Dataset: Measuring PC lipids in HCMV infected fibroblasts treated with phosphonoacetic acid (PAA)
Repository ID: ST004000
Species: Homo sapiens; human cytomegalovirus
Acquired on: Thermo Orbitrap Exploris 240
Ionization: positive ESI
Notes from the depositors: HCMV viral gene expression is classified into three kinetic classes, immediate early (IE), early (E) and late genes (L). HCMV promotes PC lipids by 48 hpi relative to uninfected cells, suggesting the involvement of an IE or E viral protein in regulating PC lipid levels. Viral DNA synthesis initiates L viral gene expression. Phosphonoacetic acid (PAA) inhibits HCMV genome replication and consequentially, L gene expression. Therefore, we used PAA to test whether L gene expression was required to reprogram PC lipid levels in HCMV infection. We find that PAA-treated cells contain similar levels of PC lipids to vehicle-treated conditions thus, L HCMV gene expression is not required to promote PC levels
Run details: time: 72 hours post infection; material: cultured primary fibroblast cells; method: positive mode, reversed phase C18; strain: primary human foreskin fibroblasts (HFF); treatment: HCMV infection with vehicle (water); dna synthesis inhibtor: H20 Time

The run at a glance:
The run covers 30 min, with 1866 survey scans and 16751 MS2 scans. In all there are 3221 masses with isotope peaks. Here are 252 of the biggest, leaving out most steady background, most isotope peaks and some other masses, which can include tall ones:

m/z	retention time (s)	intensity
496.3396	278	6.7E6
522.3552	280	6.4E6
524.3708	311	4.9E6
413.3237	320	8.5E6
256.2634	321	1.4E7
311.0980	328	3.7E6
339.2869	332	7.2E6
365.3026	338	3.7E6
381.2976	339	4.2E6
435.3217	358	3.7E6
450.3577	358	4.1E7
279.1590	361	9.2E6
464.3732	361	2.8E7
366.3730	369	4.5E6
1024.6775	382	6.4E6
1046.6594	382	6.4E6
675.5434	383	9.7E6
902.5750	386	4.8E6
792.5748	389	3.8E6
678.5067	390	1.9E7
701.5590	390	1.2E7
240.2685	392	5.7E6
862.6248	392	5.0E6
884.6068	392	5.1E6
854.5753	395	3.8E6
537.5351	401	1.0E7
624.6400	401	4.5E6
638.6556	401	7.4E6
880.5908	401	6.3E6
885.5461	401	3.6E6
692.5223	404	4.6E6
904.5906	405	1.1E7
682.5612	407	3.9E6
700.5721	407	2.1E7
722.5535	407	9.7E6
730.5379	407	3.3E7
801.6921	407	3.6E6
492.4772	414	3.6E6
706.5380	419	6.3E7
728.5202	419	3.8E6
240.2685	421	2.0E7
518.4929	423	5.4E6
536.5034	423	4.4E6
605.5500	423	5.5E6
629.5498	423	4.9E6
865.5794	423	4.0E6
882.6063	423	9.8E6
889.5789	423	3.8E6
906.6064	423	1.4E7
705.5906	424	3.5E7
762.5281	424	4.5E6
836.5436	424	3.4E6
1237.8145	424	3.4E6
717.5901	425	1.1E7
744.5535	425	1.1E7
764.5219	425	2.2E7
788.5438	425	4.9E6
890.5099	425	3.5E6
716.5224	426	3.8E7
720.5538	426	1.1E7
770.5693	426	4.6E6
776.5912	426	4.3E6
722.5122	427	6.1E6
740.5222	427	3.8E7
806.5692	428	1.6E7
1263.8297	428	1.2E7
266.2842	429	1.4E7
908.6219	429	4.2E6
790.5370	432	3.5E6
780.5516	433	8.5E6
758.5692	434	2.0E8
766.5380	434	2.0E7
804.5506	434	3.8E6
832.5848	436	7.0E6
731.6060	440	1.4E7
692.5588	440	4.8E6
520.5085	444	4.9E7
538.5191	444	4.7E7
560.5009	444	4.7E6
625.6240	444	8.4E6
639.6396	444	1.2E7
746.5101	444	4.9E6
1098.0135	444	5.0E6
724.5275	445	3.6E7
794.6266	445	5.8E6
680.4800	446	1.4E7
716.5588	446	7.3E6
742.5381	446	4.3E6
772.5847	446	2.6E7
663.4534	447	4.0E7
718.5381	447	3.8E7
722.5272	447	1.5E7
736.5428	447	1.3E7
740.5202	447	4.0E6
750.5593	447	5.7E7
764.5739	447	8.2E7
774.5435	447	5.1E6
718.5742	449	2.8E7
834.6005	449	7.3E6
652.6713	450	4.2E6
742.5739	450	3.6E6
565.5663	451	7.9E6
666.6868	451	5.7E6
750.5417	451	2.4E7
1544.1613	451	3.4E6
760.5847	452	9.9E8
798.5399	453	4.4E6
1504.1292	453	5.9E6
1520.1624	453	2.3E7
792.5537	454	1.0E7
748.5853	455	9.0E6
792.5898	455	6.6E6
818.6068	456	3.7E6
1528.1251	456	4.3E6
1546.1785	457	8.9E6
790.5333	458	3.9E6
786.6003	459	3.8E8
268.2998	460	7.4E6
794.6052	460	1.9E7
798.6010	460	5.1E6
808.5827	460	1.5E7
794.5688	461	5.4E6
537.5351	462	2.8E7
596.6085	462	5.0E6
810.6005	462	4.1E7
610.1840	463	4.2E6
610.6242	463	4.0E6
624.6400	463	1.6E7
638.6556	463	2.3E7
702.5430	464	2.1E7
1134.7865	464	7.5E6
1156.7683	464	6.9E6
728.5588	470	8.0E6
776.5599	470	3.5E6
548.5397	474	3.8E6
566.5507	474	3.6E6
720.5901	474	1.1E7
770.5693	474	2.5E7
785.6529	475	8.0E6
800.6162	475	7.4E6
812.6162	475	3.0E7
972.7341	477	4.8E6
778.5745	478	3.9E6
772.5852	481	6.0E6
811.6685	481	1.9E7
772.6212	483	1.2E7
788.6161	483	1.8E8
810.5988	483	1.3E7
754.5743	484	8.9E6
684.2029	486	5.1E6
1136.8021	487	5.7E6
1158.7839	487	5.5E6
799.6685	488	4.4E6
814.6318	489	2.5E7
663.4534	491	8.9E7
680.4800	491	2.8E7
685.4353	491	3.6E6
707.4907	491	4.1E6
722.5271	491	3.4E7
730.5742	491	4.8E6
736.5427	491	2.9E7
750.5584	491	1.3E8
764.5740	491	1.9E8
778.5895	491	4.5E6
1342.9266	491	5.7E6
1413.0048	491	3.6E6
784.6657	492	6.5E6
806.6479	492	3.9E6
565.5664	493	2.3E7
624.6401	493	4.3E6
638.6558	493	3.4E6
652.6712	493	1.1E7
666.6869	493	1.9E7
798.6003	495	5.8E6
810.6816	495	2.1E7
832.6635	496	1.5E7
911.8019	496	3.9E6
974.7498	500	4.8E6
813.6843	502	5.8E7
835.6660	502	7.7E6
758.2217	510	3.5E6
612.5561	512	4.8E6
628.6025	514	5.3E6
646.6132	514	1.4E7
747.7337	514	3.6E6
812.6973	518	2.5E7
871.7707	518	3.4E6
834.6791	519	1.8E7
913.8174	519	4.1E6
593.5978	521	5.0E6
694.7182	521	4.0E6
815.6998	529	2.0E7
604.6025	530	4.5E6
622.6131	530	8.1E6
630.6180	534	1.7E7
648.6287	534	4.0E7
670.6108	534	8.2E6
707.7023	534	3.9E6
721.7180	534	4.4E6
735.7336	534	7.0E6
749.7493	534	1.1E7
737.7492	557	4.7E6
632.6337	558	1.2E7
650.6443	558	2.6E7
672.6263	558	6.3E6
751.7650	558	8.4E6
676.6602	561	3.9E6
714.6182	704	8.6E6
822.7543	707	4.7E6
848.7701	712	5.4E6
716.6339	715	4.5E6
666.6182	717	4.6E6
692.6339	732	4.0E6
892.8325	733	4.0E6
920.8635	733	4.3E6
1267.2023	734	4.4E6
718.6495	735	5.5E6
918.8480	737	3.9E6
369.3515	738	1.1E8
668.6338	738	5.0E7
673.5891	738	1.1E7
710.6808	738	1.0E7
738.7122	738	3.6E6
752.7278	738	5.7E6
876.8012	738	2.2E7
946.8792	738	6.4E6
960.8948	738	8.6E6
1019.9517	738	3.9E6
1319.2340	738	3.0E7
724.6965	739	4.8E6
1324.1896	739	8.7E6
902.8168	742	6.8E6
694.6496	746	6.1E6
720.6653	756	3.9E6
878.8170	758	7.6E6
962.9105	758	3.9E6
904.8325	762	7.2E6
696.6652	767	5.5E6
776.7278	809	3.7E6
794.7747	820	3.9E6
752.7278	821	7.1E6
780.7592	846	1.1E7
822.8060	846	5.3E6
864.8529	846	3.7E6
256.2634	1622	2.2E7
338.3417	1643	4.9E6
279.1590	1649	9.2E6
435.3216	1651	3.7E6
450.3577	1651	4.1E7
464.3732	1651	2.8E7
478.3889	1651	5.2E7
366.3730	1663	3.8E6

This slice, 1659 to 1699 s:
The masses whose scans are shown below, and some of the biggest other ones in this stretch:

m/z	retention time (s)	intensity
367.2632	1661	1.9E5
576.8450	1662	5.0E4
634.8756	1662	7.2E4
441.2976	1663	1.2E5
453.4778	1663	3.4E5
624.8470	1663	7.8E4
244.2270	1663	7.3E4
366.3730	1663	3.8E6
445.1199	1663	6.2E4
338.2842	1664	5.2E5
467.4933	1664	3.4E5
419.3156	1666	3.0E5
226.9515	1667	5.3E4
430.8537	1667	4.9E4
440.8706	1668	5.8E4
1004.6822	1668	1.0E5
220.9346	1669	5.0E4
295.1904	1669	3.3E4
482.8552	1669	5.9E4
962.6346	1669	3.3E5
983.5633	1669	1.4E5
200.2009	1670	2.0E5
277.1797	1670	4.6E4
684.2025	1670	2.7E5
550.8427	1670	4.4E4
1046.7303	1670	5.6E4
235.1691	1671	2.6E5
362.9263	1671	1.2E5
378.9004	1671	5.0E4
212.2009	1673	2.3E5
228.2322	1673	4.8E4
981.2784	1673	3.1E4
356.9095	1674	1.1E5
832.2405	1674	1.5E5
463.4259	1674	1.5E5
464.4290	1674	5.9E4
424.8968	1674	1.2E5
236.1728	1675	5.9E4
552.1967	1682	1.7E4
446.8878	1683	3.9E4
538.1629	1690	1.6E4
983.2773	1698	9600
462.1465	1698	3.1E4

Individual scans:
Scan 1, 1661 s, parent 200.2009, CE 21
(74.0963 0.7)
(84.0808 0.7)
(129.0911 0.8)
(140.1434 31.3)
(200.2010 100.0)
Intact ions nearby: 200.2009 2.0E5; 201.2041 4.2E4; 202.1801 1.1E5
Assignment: Likely formula C12H25NO ([M+H]+, ion C12H26NO+). Confidence 0.76.

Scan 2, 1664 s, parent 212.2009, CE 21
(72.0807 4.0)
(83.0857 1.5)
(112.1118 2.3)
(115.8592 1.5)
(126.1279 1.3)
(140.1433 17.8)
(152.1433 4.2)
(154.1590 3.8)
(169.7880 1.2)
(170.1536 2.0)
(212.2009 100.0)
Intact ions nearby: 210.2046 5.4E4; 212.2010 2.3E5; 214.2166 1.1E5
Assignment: Assigned ions: 170.1536 C10H20NO+, 154.1590 C10H20N+, 152.1433 C10H18N+, 140.1433 C9H18N+, 112.1118 C7H14N+, 72.0807 C4H10N+. Ion formula C13H26NO+; adduct and structure open. Confidence 0.99.

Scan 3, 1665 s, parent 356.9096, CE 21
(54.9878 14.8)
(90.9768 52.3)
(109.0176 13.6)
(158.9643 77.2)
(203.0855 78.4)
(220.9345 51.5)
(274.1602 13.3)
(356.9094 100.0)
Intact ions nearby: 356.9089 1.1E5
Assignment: Likely inorganic or metal-containing ion. Confidence 0.80.

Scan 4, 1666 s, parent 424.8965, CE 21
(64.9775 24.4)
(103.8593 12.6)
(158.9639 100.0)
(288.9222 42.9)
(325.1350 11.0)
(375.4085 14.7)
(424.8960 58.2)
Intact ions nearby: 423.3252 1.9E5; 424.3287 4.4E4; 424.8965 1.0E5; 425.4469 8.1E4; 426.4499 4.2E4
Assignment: Likely inorganic or metal-containing ion. Confidence 0.80. The spectrum may be mixed.

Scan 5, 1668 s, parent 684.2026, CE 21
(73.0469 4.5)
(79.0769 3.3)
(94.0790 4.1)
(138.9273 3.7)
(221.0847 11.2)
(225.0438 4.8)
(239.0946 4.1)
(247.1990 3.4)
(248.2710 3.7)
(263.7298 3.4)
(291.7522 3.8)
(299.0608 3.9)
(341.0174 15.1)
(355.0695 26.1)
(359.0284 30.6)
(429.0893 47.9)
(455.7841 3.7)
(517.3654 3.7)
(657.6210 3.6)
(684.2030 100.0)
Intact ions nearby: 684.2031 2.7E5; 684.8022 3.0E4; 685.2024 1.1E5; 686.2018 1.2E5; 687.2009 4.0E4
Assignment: Likely siloxane background ion. Confidence 0.95.

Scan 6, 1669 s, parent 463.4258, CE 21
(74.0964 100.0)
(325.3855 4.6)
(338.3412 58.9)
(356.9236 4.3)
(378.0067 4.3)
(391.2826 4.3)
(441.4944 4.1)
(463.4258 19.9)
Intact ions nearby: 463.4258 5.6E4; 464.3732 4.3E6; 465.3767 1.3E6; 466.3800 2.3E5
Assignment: Peaks explained: 338.3412 C22H44NO+, 74.0964 C4H12N+. Tentative composition C29H55N2O2+. Confidence 0.54.

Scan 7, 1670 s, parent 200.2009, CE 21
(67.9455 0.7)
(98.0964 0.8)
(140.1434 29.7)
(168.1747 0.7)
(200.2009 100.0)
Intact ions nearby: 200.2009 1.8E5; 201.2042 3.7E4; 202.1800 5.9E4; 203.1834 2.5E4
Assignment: Likely formula C12H25NO ([M+H]+, ion C12H26NO+). Confidence 0.88.

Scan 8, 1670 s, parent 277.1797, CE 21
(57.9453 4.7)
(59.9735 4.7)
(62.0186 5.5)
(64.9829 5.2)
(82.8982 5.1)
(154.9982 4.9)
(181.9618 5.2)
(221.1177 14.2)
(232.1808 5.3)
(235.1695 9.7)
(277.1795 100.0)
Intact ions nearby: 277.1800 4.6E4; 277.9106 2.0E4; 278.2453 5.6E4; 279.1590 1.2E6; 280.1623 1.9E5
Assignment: Mass differences fit C2H2O to 235.1695, C4H8 to 221.1177. Tentative composition C17H25O3+.

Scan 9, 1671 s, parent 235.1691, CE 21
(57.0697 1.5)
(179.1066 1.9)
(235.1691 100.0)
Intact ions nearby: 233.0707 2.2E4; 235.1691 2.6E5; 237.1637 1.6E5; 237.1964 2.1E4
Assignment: Mass differences fit C4H8 to 179.1066. Fragment formulas: 179.1066 C11H15O2+, 57.0697 C4H9+. [M+H]+ of C15H22O2; a weak lead is 3,5-Ditert-butyl-4-hydroxybenzaldehyde, CC(C)(C)c1cc(C=O)cc(C(C)(C)C)c1O or something close to it. Confidence 0.59.
Possible structures for C15H22O2 [M+H]+ (probability): 3,5-Ditert-butyl-4-hydroxybenzaldehyde, CC(C)(C)c1cc(C=O)cc(C(C)(C)C)c1O, p=0.44; 3,5-Di-tert-butylsalicylaldehyde, CC(C)(C)c1cc(C=O)c(O)c(C(C)(C)C)c1, p=0.06; other, p=0.50

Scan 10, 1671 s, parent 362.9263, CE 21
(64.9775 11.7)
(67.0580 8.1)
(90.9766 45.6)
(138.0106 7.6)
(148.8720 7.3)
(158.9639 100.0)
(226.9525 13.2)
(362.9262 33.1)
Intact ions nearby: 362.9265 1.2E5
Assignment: Likely salt cluster ion. Confidence 0.94.

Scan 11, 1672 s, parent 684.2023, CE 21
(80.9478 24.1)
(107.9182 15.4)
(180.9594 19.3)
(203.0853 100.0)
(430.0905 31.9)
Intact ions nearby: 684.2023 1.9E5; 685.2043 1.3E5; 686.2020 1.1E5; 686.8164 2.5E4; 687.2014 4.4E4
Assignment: Likely siloxane background ion. A better scan would help confirm this. Confidence 0.93.

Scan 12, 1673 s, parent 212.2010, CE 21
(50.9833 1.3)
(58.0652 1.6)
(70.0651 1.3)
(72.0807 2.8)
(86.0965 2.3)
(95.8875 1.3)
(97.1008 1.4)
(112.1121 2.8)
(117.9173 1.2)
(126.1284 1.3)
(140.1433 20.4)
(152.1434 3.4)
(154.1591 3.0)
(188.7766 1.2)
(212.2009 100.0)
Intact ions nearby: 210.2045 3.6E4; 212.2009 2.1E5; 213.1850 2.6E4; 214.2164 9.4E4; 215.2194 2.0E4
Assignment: Fragments: 154.1591 C10H20N+, 152.1434 C10H18N+, 140.1433 C9H18N+, 112.1121 C7H14N+. Ion formula C13H26NO+; adduct and structure open. Confidence 0.99.

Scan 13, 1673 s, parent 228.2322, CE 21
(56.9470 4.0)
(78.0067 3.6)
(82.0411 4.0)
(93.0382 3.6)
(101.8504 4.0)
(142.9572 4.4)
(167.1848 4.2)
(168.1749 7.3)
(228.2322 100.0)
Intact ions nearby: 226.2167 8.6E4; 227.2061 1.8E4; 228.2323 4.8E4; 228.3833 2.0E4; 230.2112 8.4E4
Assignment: Tentative composition C14H30NO+.

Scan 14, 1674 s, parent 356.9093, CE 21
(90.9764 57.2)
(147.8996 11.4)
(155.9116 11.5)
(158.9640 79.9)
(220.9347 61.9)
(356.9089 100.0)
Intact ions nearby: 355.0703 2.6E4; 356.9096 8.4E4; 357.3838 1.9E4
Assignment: Likely inorganic or metal-containing ion. Confidence 0.80.

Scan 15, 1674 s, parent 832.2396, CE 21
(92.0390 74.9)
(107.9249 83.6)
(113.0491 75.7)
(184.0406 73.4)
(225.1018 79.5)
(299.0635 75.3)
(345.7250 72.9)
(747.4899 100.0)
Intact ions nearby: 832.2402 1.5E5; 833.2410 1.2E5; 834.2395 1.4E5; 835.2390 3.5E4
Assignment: Likely siloxane background ion. A better scan would help confirm this. Confidence 0.93.

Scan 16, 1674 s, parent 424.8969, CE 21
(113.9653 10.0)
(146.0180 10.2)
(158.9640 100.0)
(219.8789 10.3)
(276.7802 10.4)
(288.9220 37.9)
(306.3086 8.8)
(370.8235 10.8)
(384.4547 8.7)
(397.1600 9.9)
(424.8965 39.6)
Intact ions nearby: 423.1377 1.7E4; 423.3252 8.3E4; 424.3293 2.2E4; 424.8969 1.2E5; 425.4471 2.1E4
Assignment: Likely inorganic or metal-containing ion. Confidence 0.65.

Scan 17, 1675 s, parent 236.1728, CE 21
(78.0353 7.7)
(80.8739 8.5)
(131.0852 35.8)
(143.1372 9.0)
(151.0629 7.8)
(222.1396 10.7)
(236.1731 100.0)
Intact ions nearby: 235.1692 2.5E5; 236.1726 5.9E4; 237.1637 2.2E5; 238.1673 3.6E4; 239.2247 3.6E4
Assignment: Tentative composition C15H23O2+. What was isolated is the M+1 isotope of that ion.

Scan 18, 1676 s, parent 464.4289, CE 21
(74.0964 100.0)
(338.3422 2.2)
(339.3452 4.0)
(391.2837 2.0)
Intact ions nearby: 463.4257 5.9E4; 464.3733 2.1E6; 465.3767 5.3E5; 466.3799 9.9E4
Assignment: Tentative composition C29H55N2O2+. What was isolated is the M+1 isotope of that ion. Confidence 0.89. The spectrum may be mixed.

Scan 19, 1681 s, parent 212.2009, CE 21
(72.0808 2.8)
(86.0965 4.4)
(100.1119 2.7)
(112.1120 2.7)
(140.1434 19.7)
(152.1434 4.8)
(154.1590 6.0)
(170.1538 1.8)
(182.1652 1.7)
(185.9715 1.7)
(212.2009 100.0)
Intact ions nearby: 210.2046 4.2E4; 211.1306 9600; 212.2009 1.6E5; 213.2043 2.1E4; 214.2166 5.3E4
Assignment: Fragments: 154.1590 C10H20N+, 152.1434 C10H18N+, 140.1434 C9H18N+, 100.1119 C6H14N+, 86.0965 C5H12N+, 72.0808 C4H10N+. Ion formula C13H26NO+; adduct and structure open. Confidence 0.99.

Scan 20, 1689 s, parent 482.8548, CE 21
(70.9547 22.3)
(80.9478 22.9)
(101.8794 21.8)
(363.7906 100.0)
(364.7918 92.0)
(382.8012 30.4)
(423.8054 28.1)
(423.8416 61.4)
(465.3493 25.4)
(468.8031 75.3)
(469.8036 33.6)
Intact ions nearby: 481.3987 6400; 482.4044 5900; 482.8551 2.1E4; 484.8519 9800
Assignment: Likely inorganic or metal-containing ion. Confidence 0.65.

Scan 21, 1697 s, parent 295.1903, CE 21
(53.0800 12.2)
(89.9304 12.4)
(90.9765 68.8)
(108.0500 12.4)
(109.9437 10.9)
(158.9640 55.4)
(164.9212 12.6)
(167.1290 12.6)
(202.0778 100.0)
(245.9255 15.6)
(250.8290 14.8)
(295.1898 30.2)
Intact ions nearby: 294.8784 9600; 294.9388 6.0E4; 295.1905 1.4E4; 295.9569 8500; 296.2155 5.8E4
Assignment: Tentative composition C17H27O4+. Another ion of the same compound would help confirm this. Much of the strong signal is not assigned to this ion. The spectrum may be mixed.

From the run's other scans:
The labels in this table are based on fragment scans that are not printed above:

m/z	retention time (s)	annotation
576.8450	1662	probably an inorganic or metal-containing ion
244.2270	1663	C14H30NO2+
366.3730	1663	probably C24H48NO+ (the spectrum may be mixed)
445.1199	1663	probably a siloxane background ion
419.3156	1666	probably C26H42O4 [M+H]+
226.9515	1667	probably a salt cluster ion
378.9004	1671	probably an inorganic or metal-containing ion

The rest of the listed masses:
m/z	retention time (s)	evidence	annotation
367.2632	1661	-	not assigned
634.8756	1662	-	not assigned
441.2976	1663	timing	probably [M+Na]+ of the molecule that gives 419.3156 (C26H42O4)
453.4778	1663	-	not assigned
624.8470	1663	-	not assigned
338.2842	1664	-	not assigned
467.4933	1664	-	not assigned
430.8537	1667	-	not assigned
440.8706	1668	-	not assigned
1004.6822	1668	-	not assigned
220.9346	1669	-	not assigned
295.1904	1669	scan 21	tentatively C17H27O4+ (the spectrum may be mixed)
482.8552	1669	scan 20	probably an inorganic or metal-containing ion
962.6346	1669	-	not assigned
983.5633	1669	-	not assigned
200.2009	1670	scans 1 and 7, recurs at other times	probably C12H25NO [M+H]+ (perhaps background, or a peak's tail)
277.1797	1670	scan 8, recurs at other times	tentatively C17H25O3+ (perhaps background, or a peak's tail)
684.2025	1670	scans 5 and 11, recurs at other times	probably a siloxane background ion (perhaps background, or a peak's tail)
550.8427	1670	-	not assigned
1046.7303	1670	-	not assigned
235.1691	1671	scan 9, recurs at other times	tentatively 3,5-Ditert-butyl-4-hydroxybenzaldehyde or an isomer, C15H22O2 [M+H]+, usually a lab contaminant (perhaps background, or a peak's tail)
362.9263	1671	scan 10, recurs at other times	probably a salt cluster ion (perhaps background, or a peak's tail)
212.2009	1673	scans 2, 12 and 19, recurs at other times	C13H26NO+ (perhaps background, or a peak's tail)
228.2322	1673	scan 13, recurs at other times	tentatively C14H30NO+ (perhaps background, or a peak's tail)
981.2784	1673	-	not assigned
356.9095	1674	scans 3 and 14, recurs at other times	probably an inorganic or metal-containing ion (perhaps background, or a peak's tail)
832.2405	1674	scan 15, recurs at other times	probably a siloxane background ion (perhaps background, or a peak's tail)
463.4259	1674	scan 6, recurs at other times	tentatively C29H55N2O2+ (perhaps background, or a peak's tail)
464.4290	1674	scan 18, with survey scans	probably an isotope peak of 463.4259
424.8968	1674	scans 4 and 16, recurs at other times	probably an inorganic or metal-containing ion (perhaps background, or a peak's tail)
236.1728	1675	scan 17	perhaps an isotope peak of C15H23O2+
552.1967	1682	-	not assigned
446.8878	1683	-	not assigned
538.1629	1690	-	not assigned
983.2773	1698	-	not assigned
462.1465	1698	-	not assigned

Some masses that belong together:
- At 1666 s, 2 masses probably come from one molecule, C26H42O4: 419.3156 [M+H]+ and 441.2976 [M+Na]+.